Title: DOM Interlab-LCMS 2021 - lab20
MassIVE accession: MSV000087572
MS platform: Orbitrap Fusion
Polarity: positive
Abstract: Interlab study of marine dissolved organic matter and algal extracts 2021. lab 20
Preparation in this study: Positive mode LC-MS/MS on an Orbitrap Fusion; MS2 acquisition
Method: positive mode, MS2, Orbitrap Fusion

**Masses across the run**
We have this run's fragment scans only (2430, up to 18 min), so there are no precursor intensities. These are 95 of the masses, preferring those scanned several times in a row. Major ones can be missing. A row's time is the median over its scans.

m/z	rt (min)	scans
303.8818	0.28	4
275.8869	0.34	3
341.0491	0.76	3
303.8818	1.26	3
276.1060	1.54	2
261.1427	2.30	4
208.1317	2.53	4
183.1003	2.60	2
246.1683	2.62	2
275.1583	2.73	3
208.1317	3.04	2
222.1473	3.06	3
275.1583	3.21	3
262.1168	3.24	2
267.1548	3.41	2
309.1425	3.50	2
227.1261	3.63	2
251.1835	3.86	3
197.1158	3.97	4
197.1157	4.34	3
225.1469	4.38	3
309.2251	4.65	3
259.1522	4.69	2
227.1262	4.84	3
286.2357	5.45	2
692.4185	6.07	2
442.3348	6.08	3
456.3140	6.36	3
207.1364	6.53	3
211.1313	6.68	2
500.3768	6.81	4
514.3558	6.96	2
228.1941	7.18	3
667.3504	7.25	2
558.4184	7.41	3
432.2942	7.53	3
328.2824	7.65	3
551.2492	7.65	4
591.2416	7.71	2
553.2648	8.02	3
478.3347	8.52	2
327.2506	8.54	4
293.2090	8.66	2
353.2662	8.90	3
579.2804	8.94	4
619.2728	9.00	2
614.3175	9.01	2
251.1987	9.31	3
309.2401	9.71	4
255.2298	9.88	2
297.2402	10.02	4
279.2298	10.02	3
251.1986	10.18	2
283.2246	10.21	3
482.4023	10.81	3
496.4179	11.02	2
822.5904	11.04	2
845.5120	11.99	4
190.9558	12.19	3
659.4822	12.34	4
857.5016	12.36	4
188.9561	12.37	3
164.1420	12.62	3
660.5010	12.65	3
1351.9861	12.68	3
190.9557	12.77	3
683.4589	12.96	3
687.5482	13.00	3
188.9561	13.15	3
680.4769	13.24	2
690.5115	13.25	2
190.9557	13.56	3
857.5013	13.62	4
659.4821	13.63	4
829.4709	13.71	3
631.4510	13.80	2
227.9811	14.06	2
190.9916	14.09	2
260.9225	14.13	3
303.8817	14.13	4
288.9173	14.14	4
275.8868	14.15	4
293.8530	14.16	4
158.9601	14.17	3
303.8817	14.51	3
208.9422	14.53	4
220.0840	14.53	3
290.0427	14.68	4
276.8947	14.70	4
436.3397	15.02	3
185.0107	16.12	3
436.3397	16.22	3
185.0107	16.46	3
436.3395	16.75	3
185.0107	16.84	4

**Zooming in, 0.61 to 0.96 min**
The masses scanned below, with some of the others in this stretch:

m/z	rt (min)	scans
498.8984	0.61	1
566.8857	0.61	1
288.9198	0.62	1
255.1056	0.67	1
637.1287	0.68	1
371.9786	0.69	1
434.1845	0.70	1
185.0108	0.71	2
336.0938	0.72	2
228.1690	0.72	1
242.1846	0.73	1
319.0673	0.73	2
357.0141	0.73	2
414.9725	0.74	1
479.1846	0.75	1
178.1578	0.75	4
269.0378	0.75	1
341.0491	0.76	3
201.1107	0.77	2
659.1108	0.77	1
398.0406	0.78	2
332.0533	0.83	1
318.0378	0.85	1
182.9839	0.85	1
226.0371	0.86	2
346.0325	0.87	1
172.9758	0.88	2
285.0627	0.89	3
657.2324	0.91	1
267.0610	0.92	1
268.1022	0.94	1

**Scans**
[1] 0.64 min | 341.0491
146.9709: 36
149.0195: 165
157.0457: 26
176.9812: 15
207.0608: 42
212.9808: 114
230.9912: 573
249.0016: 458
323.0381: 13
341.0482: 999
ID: [M+Na]+ of C9H18O10S; a weak lead is O=S(=O)(O)CC1OC(OCC(O)CO)C(O)C(O)C1O or something close to it. Confidence 0.51.
Ranked candidates for C9H18O10S [M+Na]+:
- 0.42 O=S(=O)(O)CC1OC(OCC(O)CO)C(O)C(O)C1O
- 0.31 O=S(=O)(O)CC1OC(OC(CO)CO)C(O)C(O)C1O
- 0.27 other
Assigned peaks:
- 146.9709 C2H4NaO4S+ (C7H14O6 lost)
- 157.0457 C5H10NaO4+ (C4H8O6S lost)
- 249.0016 C6H10NaO7S+ (C3H8O3 lost)
- 341.0482 C9H18NaO10S+ precursor

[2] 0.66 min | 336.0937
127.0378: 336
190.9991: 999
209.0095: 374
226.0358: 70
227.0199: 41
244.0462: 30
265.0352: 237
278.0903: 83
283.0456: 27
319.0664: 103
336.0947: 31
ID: Appears at about the same time as scan 1, and together they fit one molecule, C9H18O10S, as [M+Na]+ there and [M+NH4]+ here. [M+NH4]+ of C9H18O10S; a weak lead is O=S(=O)(O)CC1OC(OCC(O)CO)C(O)C(O)C1O or something close to it. Confidence 0.50.
Ranked candidates for C9H18O10S [M+NH4]+:
- 0.39 O=S(=O)(O)CC1OC(OCC(O)CO)C(O)C(O)C1O
- 0.11 O=S(=O)(O)CC1OC(OC(CO)CO)C(O)C(O)C1O
- 0.50 other
Assigned peaks:
- 127.0378 C6H7O3+
- 190.9991 C6H7O5S+
- 209.0095 C6H9O6S+
- 226.0358 C6H12NO6S+
- 227.0199 C6H11O7S+
- 265.0352 C9H13O7S+
- 319.0664 C9H19O10S+ (NH3 lost)
- 336.0947 C9H22NO10S+ precursor

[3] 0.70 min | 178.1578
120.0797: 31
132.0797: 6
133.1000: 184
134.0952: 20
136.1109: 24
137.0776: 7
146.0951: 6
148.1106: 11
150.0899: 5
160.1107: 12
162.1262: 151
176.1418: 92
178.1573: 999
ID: Likely formula C12H19N ([M+H]+, ion C12H20N+). Confidence 0.98. Class: Benzene and substituted derivatives.
Ranked candidates for C12H19N [M+H]+:
- 0.31 2,6-Diisopropylaniline, CC(C)c1cccc(C(C)C)c1N
- 0.69 other
Assigned peaks:
- 120.0797 C8H10N+ (C4H10 lost)
- 133.1000 C10H13+ (C2H7N lost)
- 134.0952 C9H12N+ (C3H8 lost)
- 136.1109 C9H14N+ (C3H6 lost)
- 148.1106 C10H14N+ (C2H6 lost)
- 162.1262 C11H16N+ (CH4 lost)
- 178.1573 C12H20N+ precursor

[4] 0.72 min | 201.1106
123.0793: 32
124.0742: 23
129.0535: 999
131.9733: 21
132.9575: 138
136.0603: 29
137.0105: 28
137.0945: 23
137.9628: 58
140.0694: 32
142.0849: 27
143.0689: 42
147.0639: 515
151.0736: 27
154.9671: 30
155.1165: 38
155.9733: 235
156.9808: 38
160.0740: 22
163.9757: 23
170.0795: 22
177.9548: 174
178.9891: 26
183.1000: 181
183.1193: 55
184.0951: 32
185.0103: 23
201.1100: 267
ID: Likely formula C10H16O4 ([M+H]+, ion C10H17O4+). Confidence 0.82.
Assigned peaks:
- 129.0535 C6H9O3+ (C4H8O lost)
- 143.0689 C7H11O3+ (C3H6O lost)
- 147.0639 C6H11O4+ (C4H6 lost)
- 183.1000 C10H15O3+ (H2O lost)
- 201.1100 C10H17O4+ precursor

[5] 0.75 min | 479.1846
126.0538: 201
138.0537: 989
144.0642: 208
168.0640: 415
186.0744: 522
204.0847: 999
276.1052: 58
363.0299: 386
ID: [M+H-H2O]+ of C19H32N2O13; probably (NAG)(NAM)-None, CC(=O)NC1C(OC2C(CO)OC(O)C(NC(C)=O)C2OC(C)C(=O)O)OC(CO)C(O)C1O or a near isomer. Confidence 0.80. Class: Organooxygen compounds.
Ranked candidates:
- 0.24 (NAG)(NAM)-None, CC(=O)NC1C(OC2C(CO)OC(O)C(NC(C)=O)C2OC(C)C(=O)O)OC(CO)C(O)C1O as [M+H-H2O]+
- 0.07 (NAG)(anNAM)-None, CC(=O)NC1C(OC2C3COC(O3)C(NC(C)=O)C2OC(C)C(=O)O)OC(CO)C(O)C1O as [M+H]+
- 0.07 beta-MurNAc-(1->4)-GlcpNAc, CC(=O)NC1C(O)OC(CO)C(OC2OC(CO)C(O)C(OC(C)C(=O)O)C2NC(C)=O)C1O as [M+H-H2O]+
- 0.03 CC(=O)NC1C(OC(=O)C(C)OC2C(O)C(CO)OC(O)C2NC(C)=O)OC(CO)C(O)C1O as [M+H-H2O]+
- 0.59 other
Assigned peaks:
- 126.0538 C6H8NO2+
- 138.0537 C7H8NO2+
- 144.0642 C6H10NO3+
- 168.0640 C8H10NO3+
- 186.0744 C8H12NO4+
- 204.0847 C8H14NO5+
- 276.1052 C11H18NO7+

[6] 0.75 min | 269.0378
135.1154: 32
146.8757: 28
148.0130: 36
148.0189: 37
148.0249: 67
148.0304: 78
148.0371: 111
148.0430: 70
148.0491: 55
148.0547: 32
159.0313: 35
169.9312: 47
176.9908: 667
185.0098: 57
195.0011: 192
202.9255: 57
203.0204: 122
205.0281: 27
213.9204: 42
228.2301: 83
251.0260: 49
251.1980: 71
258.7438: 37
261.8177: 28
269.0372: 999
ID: Likely formula C6H15O8P ([M+Na]+, ion C6H15NaO8P+). Confidence 0.97.
Ranked candidates for C6H15O8P [M+Na]+:
- 0.34 glycero-3-phospho-(1'-glycerol), O=P(O)(OCC(O)CO)OCC(O)CO
- 0.04 bis(1,3-dihydroxypropan-2-yl) hydrogen phosphate, O=P(O)(OC(CO)CO)OC(CO)CO
- 0.62 other
Assigned peaks:
- 176.9908 C3H7NaO5P+ (C3H8O3 lost)
- 195.0011 C3H9NaO6P+ (C3H6O2 lost)
- 251.0260 C6H13NaO7P+ (H2O lost)
- 269.0372 C6H15NaO8P+ precursor

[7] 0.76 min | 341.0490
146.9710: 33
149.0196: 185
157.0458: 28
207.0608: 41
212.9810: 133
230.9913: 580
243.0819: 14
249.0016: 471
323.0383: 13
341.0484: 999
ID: [M+Na]+ of C9H18O10S; a weak lead is O=S(=O)(O)CC1OC(OCC(O)CO)C(O)C(O)C1O or something close to it. Confidence 0.51.
Ranked candidates for C9H18O10S [M+Na]+:
- 0.42 O=S(=O)(O)CC1OC(OCC(O)CO)C(O)C(O)C1O
- 0.31 O=S(=O)(O)CC1OC(OC(CO)CO)C(O)C(O)C1O
- 0.27 other
Assigned peaks:
- 146.9710 C2H4NaO4S+ (C7H14O6 lost)
- 157.0458 C5H10NaO4+ (C4H8O6S lost)
- 249.0016 C6H10NaO7S+ (C3H8O3 lost)
- 341.0484 C9H18NaO10S+ precursor

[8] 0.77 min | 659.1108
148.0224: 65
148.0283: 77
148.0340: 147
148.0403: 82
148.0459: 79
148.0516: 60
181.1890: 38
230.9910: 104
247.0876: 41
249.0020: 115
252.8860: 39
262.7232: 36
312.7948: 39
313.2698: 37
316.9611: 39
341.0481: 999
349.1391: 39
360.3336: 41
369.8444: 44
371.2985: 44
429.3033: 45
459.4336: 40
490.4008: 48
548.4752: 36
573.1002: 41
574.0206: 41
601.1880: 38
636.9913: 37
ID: Appears at about the same time as scan 1, and together they fit one molecule, C9H18O10S, as [M+Na]+ there and [2M+Na]+ here. That would make the ion C18H36NaO20S2+.

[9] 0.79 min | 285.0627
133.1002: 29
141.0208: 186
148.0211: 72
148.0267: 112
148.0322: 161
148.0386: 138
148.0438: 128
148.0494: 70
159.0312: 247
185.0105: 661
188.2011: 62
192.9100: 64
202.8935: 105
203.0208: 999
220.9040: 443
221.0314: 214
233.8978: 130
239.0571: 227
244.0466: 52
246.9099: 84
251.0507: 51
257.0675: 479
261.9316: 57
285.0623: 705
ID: Reads as metal adduct ion. Confidence 0.62.

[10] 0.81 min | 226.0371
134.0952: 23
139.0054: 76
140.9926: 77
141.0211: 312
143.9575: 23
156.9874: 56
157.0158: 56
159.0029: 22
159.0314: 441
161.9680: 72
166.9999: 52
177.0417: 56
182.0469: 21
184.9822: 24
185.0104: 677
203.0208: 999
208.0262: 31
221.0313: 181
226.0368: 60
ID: Reads as calcium adduct ion (CaC8H12NO4+). Confidence 0.88.

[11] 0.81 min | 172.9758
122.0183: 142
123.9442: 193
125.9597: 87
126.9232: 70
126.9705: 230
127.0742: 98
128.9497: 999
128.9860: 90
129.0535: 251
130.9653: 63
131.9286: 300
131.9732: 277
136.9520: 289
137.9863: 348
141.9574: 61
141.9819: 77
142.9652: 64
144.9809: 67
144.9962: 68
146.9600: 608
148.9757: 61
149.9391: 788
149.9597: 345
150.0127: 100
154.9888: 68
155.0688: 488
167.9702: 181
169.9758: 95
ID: Reads as inorganic or metal-containing ion. Confidence 0.80.

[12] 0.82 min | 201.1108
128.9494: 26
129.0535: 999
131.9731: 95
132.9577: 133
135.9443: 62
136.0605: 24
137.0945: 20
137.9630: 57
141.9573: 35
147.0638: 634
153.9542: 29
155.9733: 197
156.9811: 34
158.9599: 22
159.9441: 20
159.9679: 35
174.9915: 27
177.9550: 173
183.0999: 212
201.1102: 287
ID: Likely formula C10H16O4 ([M+H]+, ion C10H17O4+). Confidence 0.86.
Assigned peaks:
- 129.0535 C6H9O3+ (C4H8O lost)
- 147.0638 C6H11O4+ (C4H6 lost)
- 183.0999 C10H15O3+ (H2O lost)
- 201.1102 C10H17O4+ precursor

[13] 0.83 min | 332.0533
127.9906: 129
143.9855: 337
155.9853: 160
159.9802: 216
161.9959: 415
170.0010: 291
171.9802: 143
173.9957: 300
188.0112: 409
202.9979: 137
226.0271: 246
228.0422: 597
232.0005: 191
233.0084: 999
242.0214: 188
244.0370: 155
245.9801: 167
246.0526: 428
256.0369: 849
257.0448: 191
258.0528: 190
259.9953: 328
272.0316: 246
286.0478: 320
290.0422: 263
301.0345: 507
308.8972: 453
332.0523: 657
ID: Reads as iron adduct ion (FeC12H20O7+). Confidence 0.80.

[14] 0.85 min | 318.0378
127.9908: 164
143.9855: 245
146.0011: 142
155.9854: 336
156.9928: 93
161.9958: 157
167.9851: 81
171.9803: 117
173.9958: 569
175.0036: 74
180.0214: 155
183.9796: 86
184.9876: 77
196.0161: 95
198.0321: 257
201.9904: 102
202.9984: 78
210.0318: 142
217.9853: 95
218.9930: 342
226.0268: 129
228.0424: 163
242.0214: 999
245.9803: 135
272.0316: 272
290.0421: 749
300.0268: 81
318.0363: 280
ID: Reads as iron adduct ion (FeC11H18O7+). Confidence 0.90.

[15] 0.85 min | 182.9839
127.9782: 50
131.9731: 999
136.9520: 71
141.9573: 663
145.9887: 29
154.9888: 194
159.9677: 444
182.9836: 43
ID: Reads as inorganic or metal-containing ion. Confidence 0.80.

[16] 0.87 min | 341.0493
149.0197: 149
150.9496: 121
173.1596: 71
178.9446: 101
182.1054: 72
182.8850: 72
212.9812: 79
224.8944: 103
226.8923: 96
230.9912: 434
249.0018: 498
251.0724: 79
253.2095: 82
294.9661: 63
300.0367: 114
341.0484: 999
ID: Likely formula C9H18O10S ([M+Na]+, ion C9H18NaO10S+). This scan alone may not settle the call. Confidence 0.90.
Ranked candidates for C9H18O10S [M+Na]+:
- 0.38 O=S(=O)(O)CC1OC(OCC(O)CO)C(O)C(O)C1O
- 0.28 O=S(=O)(O)CC1OC(OC(CO)CO)C(O)C(O)C1O
- 0.34 other
Assigned peaks:
- 249.0018 C6H10NaO7S+ (C3H8O3 lost)
- 251.0724 C7H16NaO8+ (C2H2O2S lost)
- 341.0484 C9H18NaO10S+ precursor

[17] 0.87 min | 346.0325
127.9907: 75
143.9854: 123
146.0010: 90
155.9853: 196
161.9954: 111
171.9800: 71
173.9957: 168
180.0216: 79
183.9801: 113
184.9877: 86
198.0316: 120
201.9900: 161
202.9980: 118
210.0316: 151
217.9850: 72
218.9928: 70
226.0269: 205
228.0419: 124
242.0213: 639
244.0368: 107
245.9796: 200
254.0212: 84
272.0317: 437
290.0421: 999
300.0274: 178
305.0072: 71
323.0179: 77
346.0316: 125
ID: Reads as iron adduct ion (FeC12H18O8+). Confidence 0.87.

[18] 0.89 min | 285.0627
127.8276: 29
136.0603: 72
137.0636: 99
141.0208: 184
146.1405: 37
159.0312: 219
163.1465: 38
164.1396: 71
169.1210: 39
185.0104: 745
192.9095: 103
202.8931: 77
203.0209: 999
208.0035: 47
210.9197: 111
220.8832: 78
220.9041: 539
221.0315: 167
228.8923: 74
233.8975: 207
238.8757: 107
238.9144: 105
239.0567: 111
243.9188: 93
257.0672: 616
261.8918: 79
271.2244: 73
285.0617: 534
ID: Precursor loses CO to 257.0672, CH2O2 to 239.0567.

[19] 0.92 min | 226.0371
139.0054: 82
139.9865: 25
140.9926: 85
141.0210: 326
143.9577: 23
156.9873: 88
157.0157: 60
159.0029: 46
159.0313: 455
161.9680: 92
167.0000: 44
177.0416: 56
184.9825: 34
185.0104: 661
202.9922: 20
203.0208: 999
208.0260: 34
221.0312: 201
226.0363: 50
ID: Reads as calcium adduct ion (CaC8H12NO4+). Confidence 0.88.

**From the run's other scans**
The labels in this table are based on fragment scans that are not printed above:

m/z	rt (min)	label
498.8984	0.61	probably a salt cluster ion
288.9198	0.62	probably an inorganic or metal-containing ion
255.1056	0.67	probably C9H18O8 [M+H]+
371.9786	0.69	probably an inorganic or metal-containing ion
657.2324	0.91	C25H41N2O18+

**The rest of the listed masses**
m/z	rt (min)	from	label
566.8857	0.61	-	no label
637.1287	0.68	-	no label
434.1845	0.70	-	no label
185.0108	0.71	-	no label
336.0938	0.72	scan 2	tentatively O=S(=O)(O)CC1OC(OCC(O)CO)C(O)C(O)C1O or an isomer, C9H18O10S [M+NH4]+
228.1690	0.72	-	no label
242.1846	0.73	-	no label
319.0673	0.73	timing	probably [M+H]+ of the molecule that gives 336.0938 (tentatively O=S(=O)(O)CC1OC(OCC(O)CO)C(O)C(O)C1O or an isomer)
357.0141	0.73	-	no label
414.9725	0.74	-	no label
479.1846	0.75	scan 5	likely (NAG)(NAM)-None or an isomer, C19H32N2O13 [M+H-H2O]+
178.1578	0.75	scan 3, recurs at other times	probably C12H19N [M+H]+ (perhaps background, or a peak's tail)
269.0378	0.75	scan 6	probably C6H15O8P [M+Na]+
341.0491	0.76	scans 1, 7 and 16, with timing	probably [M+Na]+ of the molecule that gives 336.0938 (tentatively O=S(=O)(O)CC1OC(OCC(O)CO)C(O)C(O)C1O or an isomer)
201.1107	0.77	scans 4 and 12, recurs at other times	probably C10H16O4 [M+H]+ (perhaps background, or a peak's tail)
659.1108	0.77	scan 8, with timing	probably [2M+Na]+ of the molecule that gives 336.0938 (tentatively O=S(=O)(O)CC1OC(OCC(O)CO)C(O)C(O)C1O or an isomer)
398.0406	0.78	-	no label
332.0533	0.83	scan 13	probably an iron adduct ion
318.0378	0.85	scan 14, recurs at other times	probably an iron adduct ion (perhaps background, or a peak's tail)
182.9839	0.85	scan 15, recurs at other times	probably an inorganic or metal-containing ion (perhaps background, or a peak's tail)
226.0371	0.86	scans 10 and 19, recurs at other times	probably a calcium adduct ion (perhaps background, or a peak's tail)
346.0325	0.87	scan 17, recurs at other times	probably an iron adduct ion (perhaps background, or a peak's tail)
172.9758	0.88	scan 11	probably an inorganic or metal-containing ion
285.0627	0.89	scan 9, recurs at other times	probably a metal adduct ion (perhaps background, or a peak's tail)
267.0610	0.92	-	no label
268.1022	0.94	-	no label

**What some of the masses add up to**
- At 0.72 min, 4 masses probably come from one molecule, tentatively O=S(=O)(O)CC1OC(OCC(O)CO)C(O)C(O)C1O or an isomer (C9H18O10S): 336.0938 [M+NH4]+, 319.0673 [M+H]+, 341.0491 [M+Na]+ and 659.1108 [2M+Na]+.